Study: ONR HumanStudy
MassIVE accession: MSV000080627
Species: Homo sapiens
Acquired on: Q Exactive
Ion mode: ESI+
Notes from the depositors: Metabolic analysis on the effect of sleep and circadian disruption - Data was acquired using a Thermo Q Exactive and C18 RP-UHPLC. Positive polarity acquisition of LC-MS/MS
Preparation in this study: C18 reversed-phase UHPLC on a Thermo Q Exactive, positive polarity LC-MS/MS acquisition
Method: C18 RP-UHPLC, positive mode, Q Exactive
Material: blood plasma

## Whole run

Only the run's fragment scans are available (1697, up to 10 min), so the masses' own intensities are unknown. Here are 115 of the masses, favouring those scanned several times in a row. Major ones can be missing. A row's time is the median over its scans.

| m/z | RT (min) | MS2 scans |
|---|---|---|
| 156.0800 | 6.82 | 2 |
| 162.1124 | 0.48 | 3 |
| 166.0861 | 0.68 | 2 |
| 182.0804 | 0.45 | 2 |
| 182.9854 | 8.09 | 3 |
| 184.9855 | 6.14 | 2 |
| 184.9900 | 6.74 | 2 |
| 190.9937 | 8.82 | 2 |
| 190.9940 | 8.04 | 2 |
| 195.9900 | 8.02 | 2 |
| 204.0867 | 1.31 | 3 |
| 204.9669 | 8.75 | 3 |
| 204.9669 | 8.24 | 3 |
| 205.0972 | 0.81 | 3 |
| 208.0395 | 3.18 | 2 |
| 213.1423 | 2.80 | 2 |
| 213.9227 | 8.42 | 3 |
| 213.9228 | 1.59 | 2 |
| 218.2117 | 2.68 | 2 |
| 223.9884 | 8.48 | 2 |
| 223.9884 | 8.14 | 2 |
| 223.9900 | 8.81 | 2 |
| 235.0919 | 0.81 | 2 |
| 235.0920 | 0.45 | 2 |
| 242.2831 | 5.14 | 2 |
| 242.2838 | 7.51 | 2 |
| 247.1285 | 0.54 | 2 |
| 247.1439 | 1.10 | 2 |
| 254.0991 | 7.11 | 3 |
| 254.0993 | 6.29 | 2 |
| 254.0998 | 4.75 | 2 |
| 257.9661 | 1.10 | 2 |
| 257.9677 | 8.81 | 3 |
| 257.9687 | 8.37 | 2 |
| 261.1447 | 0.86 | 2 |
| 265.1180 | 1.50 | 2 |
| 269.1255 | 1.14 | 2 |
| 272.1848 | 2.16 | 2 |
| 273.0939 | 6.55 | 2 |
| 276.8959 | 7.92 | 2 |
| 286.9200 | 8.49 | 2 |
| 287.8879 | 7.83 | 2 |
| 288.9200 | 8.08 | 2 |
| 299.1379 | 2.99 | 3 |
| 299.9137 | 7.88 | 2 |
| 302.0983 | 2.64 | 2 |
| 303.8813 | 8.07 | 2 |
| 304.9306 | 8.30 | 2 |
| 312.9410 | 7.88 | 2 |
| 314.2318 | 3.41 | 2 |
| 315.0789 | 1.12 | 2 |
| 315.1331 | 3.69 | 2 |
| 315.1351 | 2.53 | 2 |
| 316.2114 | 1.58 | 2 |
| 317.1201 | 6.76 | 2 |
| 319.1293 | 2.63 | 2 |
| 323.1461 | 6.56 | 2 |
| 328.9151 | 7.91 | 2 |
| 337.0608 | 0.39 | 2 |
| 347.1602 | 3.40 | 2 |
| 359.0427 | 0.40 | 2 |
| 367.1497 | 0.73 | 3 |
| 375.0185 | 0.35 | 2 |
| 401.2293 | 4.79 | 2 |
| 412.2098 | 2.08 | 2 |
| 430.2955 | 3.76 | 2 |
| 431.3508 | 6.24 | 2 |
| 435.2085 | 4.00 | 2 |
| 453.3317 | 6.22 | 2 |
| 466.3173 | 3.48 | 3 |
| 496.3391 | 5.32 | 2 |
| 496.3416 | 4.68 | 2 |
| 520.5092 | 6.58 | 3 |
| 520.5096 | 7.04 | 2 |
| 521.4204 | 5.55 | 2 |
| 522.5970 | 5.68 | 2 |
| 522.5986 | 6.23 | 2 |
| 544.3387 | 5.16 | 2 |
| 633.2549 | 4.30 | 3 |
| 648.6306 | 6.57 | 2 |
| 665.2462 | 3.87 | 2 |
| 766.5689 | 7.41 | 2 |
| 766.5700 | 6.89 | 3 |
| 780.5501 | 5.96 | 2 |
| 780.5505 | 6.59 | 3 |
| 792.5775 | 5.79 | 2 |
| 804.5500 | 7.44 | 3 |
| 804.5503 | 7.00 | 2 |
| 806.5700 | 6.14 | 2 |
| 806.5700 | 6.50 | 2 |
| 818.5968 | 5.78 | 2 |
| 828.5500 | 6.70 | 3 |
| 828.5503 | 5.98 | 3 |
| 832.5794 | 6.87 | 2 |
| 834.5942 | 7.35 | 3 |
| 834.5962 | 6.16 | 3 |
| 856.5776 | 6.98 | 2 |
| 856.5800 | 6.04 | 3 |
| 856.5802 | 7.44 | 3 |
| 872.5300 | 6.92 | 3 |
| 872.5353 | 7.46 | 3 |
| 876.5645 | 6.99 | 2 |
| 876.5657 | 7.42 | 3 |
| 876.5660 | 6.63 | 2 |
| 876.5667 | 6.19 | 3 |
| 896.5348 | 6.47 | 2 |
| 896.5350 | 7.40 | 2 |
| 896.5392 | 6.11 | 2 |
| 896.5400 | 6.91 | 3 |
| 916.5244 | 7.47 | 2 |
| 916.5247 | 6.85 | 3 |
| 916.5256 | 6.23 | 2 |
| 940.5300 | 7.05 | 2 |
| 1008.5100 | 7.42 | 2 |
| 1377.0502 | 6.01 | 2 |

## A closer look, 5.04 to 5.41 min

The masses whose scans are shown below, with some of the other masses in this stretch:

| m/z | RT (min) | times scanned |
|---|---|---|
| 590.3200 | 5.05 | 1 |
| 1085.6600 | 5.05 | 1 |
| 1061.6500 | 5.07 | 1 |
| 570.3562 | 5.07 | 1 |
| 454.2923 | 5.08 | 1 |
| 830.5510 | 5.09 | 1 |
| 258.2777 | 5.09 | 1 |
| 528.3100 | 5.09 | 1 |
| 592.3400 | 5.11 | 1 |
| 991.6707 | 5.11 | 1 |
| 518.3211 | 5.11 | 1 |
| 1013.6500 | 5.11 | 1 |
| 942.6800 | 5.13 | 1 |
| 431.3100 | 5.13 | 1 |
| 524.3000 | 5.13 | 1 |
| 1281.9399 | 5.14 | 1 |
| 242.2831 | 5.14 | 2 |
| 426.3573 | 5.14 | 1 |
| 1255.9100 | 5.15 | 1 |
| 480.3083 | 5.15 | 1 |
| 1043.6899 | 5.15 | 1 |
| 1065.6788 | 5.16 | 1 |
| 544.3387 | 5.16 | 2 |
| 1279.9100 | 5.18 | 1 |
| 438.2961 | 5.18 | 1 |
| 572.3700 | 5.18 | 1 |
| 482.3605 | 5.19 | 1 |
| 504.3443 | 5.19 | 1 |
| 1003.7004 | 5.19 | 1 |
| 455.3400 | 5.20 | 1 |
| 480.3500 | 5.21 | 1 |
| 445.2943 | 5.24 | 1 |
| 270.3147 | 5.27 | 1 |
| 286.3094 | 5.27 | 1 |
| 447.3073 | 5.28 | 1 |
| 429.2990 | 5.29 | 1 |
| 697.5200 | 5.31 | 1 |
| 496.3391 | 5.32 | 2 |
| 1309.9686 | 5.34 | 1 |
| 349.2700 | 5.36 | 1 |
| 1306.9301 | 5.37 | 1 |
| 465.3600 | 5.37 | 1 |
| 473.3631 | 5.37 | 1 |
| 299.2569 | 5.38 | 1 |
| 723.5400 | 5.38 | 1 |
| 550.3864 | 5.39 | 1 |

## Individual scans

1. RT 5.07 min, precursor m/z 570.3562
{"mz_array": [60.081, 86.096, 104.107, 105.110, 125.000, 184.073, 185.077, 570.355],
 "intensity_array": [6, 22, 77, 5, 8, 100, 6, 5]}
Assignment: lysophosphatidylcholine; LPC 22:5; C30H52NO7P; [M+H]+.
Annotated peaks:
  60.081: C3H10N+
  86.096: C5H12N+
  104.107: C5H14NO+
  125.000: C2H6O4P+
  184.073: C5H15NO4P+
  570.355: precursor

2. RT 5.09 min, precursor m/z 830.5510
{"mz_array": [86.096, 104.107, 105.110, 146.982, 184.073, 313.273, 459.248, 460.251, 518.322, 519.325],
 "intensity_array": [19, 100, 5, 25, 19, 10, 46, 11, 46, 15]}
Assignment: [M+Na]+ of C42H82NO11P; a weak lead is CCCCCCCCCCCCCCCC(=O)OCC(COP(=O)([O-])OCC[N+](C)(C)C)OC(=O)CCCCCCCC1OOC(CCCCCCCC)O1 or something close to it. (p = 0.51).
Annotated peaks:
  86.096: C5H12N+
  104.107: C5H14NO+
  146.982: C2H5NaO4P+
  313.273: C19H37O3+
Chance of each structure for C42H82NO11P [M+Na]+:
  CCCCCCCCCCCCCCCC(=O)OCC(COP(=O)([O-])OCC[N+](C)(C)C)OC(=O)CCCCCCCC1OOC(CCCCCCCC)O1, p=38%
  something else, p=62%

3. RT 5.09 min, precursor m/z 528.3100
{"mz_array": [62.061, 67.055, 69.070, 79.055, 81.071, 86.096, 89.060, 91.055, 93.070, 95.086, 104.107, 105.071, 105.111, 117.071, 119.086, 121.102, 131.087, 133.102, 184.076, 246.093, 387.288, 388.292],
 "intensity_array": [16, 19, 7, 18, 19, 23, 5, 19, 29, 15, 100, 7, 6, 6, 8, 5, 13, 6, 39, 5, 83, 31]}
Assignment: Ion formula probably C27H47NO7P+. (p = 0.65).
Annotated peaks:
  62.061: C2H8NO+
  67.055: C5H7+
  69.070: C5H9+
  79.055: C6H7+
  81.071: C6H9+
  86.096: C5H12N+
  91.055: C7H7+
  93.070: C7H9+
  95.086: C7H11+
  104.107: C5H14NO+
  105.071: C8H9+
  117.071: C9H9+
  119.086: C9H11+
  121.102: C9H13+
  184.076: C12H10NO+
  246.093: C17H12NO+
  387.288: C25H39O3+

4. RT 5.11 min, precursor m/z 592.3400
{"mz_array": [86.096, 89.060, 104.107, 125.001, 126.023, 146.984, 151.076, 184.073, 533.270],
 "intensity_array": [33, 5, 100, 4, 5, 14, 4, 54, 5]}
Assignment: Comes out with scan 1, and together they fit one molecule, C30H52NO7P, as [M+H]+ there and [M+Na]+ here. Probably LPC 22:5, C30H52NO7P, as [M+Na]+. This ion alone may not settle the call. (p = 0.74).
Annotated peaks:
  86.096: C5H12N+
  104.107: C5H14NO+
  146.984: C4H4O4P+
  151.076: C9H11O2+

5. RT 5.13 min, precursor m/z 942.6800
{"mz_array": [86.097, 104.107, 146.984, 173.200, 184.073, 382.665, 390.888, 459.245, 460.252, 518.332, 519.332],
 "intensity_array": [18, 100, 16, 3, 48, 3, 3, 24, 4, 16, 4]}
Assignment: By mass alone: 104.107 C5H14NO+, 86.097 C5H12N+. Possible markers: 104.107 (choline).

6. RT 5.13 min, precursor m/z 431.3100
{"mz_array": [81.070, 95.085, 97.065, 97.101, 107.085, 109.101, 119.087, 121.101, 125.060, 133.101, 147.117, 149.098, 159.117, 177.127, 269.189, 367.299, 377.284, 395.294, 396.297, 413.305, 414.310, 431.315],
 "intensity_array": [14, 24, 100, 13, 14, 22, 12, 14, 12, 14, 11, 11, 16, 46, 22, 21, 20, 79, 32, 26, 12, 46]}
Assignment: Likely formula C22H42N2O6 ([M+H]+, ion C22H43N2O6+). This scan alone may not settle the call. (p = 0.78).
Annotated peaks:
  81.070: C6H9+
  95.085: C7H11+
  97.065: C6H9O+
  97.101: C7H13+
  107.085: C8H11+
  109.101: C8H13+
  121.101: C9H13+
  125.060: C7H9O2+
  133.101: C10H13+
  147.117: C11H15+
  159.117: C12H15+
  177.127: C12H17O+
  269.189: C19H25O+
  431.315: precursor
Chance of each structure for C22H42N2O6 [M+H]+:
  N-3-hydroxy-13-methyl-hexadecanoyl glycyl-serine, CC(C)CCCCCCCCCCCC(O)CC(=O)NCC(=O)NC(CO)C(=O)O, p=27%
  something else, p=73%

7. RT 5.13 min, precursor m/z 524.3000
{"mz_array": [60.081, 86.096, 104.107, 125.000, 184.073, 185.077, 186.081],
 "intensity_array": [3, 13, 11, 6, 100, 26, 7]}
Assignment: Tentatively the lipid PC 16:1;O (C24H46NO9P, [M+H]+). (p = 0.69).
Annotated peaks:
  86.096: C5H12N+
  104.107: C5H14NO+
  125.000: C2H6O4P+
  184.073: C5H15NO4P+

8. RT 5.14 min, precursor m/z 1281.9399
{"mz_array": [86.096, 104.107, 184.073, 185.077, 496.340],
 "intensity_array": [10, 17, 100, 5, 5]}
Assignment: By mass alone: 104.107 C5H14NO+, 86.096 C5H12N+. Possible markers: 104.107 (choline).

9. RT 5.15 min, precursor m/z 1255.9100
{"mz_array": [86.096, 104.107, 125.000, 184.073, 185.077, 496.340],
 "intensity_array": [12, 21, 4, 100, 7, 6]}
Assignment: By mass alone: 104.107 C5H14NO+, 86.096 C5H12N+. Possible markers: 104.107 (choline).

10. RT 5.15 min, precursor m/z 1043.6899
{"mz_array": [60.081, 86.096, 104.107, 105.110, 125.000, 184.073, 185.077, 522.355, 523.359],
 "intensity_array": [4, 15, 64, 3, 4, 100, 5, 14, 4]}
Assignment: By mass alone: 104.107 C5H14NO+, 86.096 C5H12N+. Possible markers: 104.107 (choline).

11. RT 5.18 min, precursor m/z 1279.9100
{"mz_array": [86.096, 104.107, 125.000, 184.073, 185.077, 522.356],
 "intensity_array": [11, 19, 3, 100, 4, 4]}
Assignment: By mass alone: 104.107 C5H14NO+, 86.096 C5H12N+. Possible markers: 104.107 (choline).

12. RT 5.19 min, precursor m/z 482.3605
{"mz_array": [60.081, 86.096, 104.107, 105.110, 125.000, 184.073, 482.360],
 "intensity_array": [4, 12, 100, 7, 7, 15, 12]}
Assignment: C24H52NO6P, seen as [M+H]+: LPC O-16:0. Compound class: ether lysophosphatidylcholine.
Annotated peaks:
  60.081: C3H10N+
  86.096: C5H12N+
  104.107: C5H14NO+
  125.000: C2H6O4P+
  184.073: C5H15NO4P+
  482.360: precursor

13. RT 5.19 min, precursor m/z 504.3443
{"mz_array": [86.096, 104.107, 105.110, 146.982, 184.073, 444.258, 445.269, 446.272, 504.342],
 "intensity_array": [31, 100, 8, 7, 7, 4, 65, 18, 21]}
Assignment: Comes out with scan 12, and the two masses fit one molecule, C24H52NO6P, as [M+H]+ there and [M+Na]+ here. Tentatively the lipid LPC O-16:0 (C24H52NO6P, [M+Na]+). (p = 0.64).
Annotated peaks:
  86.096: C5H12N+
  104.107: C5H14NO+
  146.982: C2H5NaO4P+
  445.269: C21H43NaO6P+ loss of C3H9N
  504.342: precursor

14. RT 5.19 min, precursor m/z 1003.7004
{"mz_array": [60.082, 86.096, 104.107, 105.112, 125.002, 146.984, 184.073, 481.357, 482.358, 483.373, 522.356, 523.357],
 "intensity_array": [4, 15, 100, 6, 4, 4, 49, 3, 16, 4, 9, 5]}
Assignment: By mass alone: 104.107 C5H14NO+, 86.096 C5H12N+. Possible markers: 104.107 (choline).

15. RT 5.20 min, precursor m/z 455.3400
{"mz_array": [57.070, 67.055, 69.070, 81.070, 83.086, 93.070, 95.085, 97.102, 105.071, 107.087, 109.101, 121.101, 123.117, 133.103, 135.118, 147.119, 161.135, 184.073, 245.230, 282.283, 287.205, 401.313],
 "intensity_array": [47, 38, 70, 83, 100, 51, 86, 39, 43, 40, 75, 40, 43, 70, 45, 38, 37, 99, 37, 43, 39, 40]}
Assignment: By mass alone: 123.117 C9H15+, 121.101 C9H13+, 109.101 C8H13+, 107.087 C8H11+, 97.102 C7H13+, 95.085 C7H11+, 93.070 C7H9+, 83.086 C6H11+, 81.070 C6H9+, 69.070 C5H9+, 67.055 C5H7+, 57.070 C4H9+.

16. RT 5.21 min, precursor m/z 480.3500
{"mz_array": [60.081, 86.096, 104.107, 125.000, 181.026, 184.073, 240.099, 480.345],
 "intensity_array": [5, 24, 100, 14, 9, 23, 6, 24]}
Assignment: By mass alone: 104.107 C5H14NO+, 86.096 C5H12N+. Possible markers: 104.107 (choline).

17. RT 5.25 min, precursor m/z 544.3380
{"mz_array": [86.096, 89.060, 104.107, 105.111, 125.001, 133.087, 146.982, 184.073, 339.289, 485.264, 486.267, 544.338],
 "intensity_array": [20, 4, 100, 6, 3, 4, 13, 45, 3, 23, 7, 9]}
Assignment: Likely formula C26H52NO7P ([M+Na]+, ion C26H52NNaO7P+). (p = 0.79). Class: Glycerophospholipids.
Annotated peaks:
  86.096: C5H12N+
  104.107: C5H14NO+
  146.982: C2H5NaO4P+
  485.264: C23H43NaO7P+ loss of C3H9N
  544.338: precursor

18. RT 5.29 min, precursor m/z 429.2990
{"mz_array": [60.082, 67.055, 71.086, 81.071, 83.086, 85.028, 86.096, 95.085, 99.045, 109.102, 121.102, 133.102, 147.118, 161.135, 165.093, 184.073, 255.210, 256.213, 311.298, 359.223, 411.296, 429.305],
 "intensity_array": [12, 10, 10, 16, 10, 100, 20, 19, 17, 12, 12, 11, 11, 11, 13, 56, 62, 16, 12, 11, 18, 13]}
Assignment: By mass alone: 121.102 C9H13+, 99.045 C5H7O2+, 95.085 C7H11+, 86.096 C5H12N+, 85.028 C4H5O2+, 83.086 C6H11+, 81.071 C6H9+, 71.086 C5H11+, 67.055 C5H7+, 60.082 C3H10N+. Possible markers: 85.028 (the acylcarnitine marker).

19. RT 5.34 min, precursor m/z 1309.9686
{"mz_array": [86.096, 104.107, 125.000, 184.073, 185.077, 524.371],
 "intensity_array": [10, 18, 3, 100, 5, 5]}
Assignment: By mass alone: 104.107 C5H14NO+, 86.096 C5H12N+. Possible markers: 104.107 (choline).

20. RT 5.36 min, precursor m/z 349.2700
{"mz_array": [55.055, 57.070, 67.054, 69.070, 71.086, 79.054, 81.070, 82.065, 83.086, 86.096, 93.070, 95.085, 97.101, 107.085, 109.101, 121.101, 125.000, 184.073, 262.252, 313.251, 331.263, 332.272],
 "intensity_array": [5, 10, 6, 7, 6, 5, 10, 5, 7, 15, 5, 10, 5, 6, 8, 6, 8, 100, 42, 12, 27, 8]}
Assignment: By mass alone: 121.101 C9H13+, 109.101 C8H13+, 107.085 C8H11+, 97.101 C7H13+, 95.085 C7H11+, 93.070 C7H9+, 86.096 C5H12N+, 83.086 C6H11+, 82.065 C5H8N+, 81.070 C6H9+, 79.054 C6H7+, 71.086 C5H11+, 69.070 C5H9+, 67.054 C5H7+, 57.070 C4H9+, 55.055 C4H7+.

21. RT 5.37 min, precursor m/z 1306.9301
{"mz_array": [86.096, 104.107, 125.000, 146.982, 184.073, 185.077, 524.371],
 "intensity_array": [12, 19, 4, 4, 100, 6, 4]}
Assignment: By mass alone: 104.107 C5H14NO+, 86.096 C5H12N+. Possible markers: 104.107 (choline).

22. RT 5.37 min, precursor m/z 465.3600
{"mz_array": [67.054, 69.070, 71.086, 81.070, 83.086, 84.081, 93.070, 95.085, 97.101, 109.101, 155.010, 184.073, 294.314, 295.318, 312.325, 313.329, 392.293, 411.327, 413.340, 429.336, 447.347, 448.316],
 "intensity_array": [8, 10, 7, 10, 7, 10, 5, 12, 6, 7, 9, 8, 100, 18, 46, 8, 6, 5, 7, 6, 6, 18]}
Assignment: Ion formula probably C28H49O5+. This scan alone may not settle the call.

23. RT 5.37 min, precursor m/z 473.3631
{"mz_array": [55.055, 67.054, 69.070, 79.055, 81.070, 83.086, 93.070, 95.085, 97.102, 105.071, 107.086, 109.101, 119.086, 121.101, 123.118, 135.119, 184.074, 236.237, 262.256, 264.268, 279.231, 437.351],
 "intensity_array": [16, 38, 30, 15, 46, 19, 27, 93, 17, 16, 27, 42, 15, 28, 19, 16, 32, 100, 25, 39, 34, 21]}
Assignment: By mass alone: 121.101 C9H13+, 119.086 C9H11+, 109.101 C8H13+, 107.086 C8H11+, 105.071 C8H9+, 97.102 C7H13+, 95.085 C7H11+, 93.070 C7H9+, 83.086 C6H11+, 81.070 C6H9+, 79.055 C6H7+, 69.070 C5H9+, 67.054 C5H7+, 55.055 C4H7+.

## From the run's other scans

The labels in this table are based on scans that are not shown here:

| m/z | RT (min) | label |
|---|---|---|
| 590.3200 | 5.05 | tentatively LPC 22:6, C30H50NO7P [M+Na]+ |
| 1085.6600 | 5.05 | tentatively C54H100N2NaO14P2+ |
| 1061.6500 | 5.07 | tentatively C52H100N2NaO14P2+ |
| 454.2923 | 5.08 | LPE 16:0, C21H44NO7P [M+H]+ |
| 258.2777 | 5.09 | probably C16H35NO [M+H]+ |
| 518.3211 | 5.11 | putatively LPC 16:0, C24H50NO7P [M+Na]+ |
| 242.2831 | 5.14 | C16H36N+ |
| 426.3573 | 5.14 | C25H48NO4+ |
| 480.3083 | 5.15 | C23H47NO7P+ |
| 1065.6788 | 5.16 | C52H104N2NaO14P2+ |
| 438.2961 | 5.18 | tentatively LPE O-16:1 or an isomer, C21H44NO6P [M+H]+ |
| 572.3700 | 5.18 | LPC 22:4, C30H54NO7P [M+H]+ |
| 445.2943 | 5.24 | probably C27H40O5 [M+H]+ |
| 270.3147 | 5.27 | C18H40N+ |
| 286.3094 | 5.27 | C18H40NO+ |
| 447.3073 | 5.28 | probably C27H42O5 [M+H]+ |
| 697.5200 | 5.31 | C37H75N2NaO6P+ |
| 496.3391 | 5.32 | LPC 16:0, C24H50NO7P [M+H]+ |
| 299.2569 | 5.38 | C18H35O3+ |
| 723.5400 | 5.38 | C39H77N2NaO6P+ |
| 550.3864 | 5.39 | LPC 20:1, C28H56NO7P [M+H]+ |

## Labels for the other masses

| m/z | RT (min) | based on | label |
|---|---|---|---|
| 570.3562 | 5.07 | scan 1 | LPC 22:5, C30H52NO7P [M+H]+ |
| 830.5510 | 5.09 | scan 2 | tentatively CCCCCCCCCCCCCCCC(=O)OCC(COP(=O)([O-])OCC[N+](C)(C)C)OC(=O)CCCCCCCC1OOC(CCCCCCCC)O1 or an isomer, C42H82NO11P [M+Na]+ |
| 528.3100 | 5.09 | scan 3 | tentatively C27H47NO7P+ |
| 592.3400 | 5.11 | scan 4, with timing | probably [M+Na]+ of the molecule that gives 570.3562 (LPC 22:5) |
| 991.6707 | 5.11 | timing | probably [2M+H]+ of the molecule that gives 518.3211 (putatively LPC 16:0) |
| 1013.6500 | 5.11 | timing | probably [2M+Na]+ of the molecule that gives 518.3211 (putatively LPC 16:0) |
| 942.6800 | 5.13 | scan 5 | unknown |
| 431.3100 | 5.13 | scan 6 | probably C22H42N2O6 [M+H]+ |
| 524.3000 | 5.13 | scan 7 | tentatively PC 16:1;O, C24H46NO9P [M+H]+ |
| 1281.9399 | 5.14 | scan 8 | unknown |
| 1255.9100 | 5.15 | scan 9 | unknown |
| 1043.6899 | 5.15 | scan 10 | unknown |
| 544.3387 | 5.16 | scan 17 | probably C26H52NO7P [M+Na]+ |
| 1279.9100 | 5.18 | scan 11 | unknown |
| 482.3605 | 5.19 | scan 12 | putatively LPC O-16:0, C24H52NO6P [M+H]+ |
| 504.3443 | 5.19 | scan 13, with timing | probably [M+Na]+ of the molecule that gives 482.3605 (putatively LPC O-16:0) |
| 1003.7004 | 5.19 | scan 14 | unknown |
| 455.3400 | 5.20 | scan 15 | unknown |
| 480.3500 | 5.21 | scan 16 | unknown |
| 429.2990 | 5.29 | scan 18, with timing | probably [M+H-H2O]+ of the molecule that gives 447.3073 (C27H42O5) |
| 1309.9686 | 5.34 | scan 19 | unknown |
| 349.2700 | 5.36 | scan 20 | unknown |
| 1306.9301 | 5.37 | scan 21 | unknown |
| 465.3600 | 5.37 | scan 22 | tentatively C28H49O5+ |
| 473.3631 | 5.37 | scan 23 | unknown |

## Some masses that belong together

- At 5.07 min, 2 masses probably come from one molecule, LPC 22:5 (C30H52NO7P): 570.3562 [M+H]+ and 592.3400 [M+Na]+.
- At 5.11 min, 3 masses probably come from one molecule, putatively LPC 16:0 (C24H50NO7P): 518.3211 [M+Na]+, 991.6707 [2M+H]+ and 1013.6500 [2M+Na]+.
- At 5.19 min, 2 masses probably come from one molecule, putatively LPC O-16:0 (C24H52NO6P): 482.3605 [M+H]+ and 504.3443 [M+Na]+.
- At 5.28 min, 2 masses probably come from one molecule, C27H42O5: 447.3073 [M+H]+ and 429.2990 [M+H-H2O]+.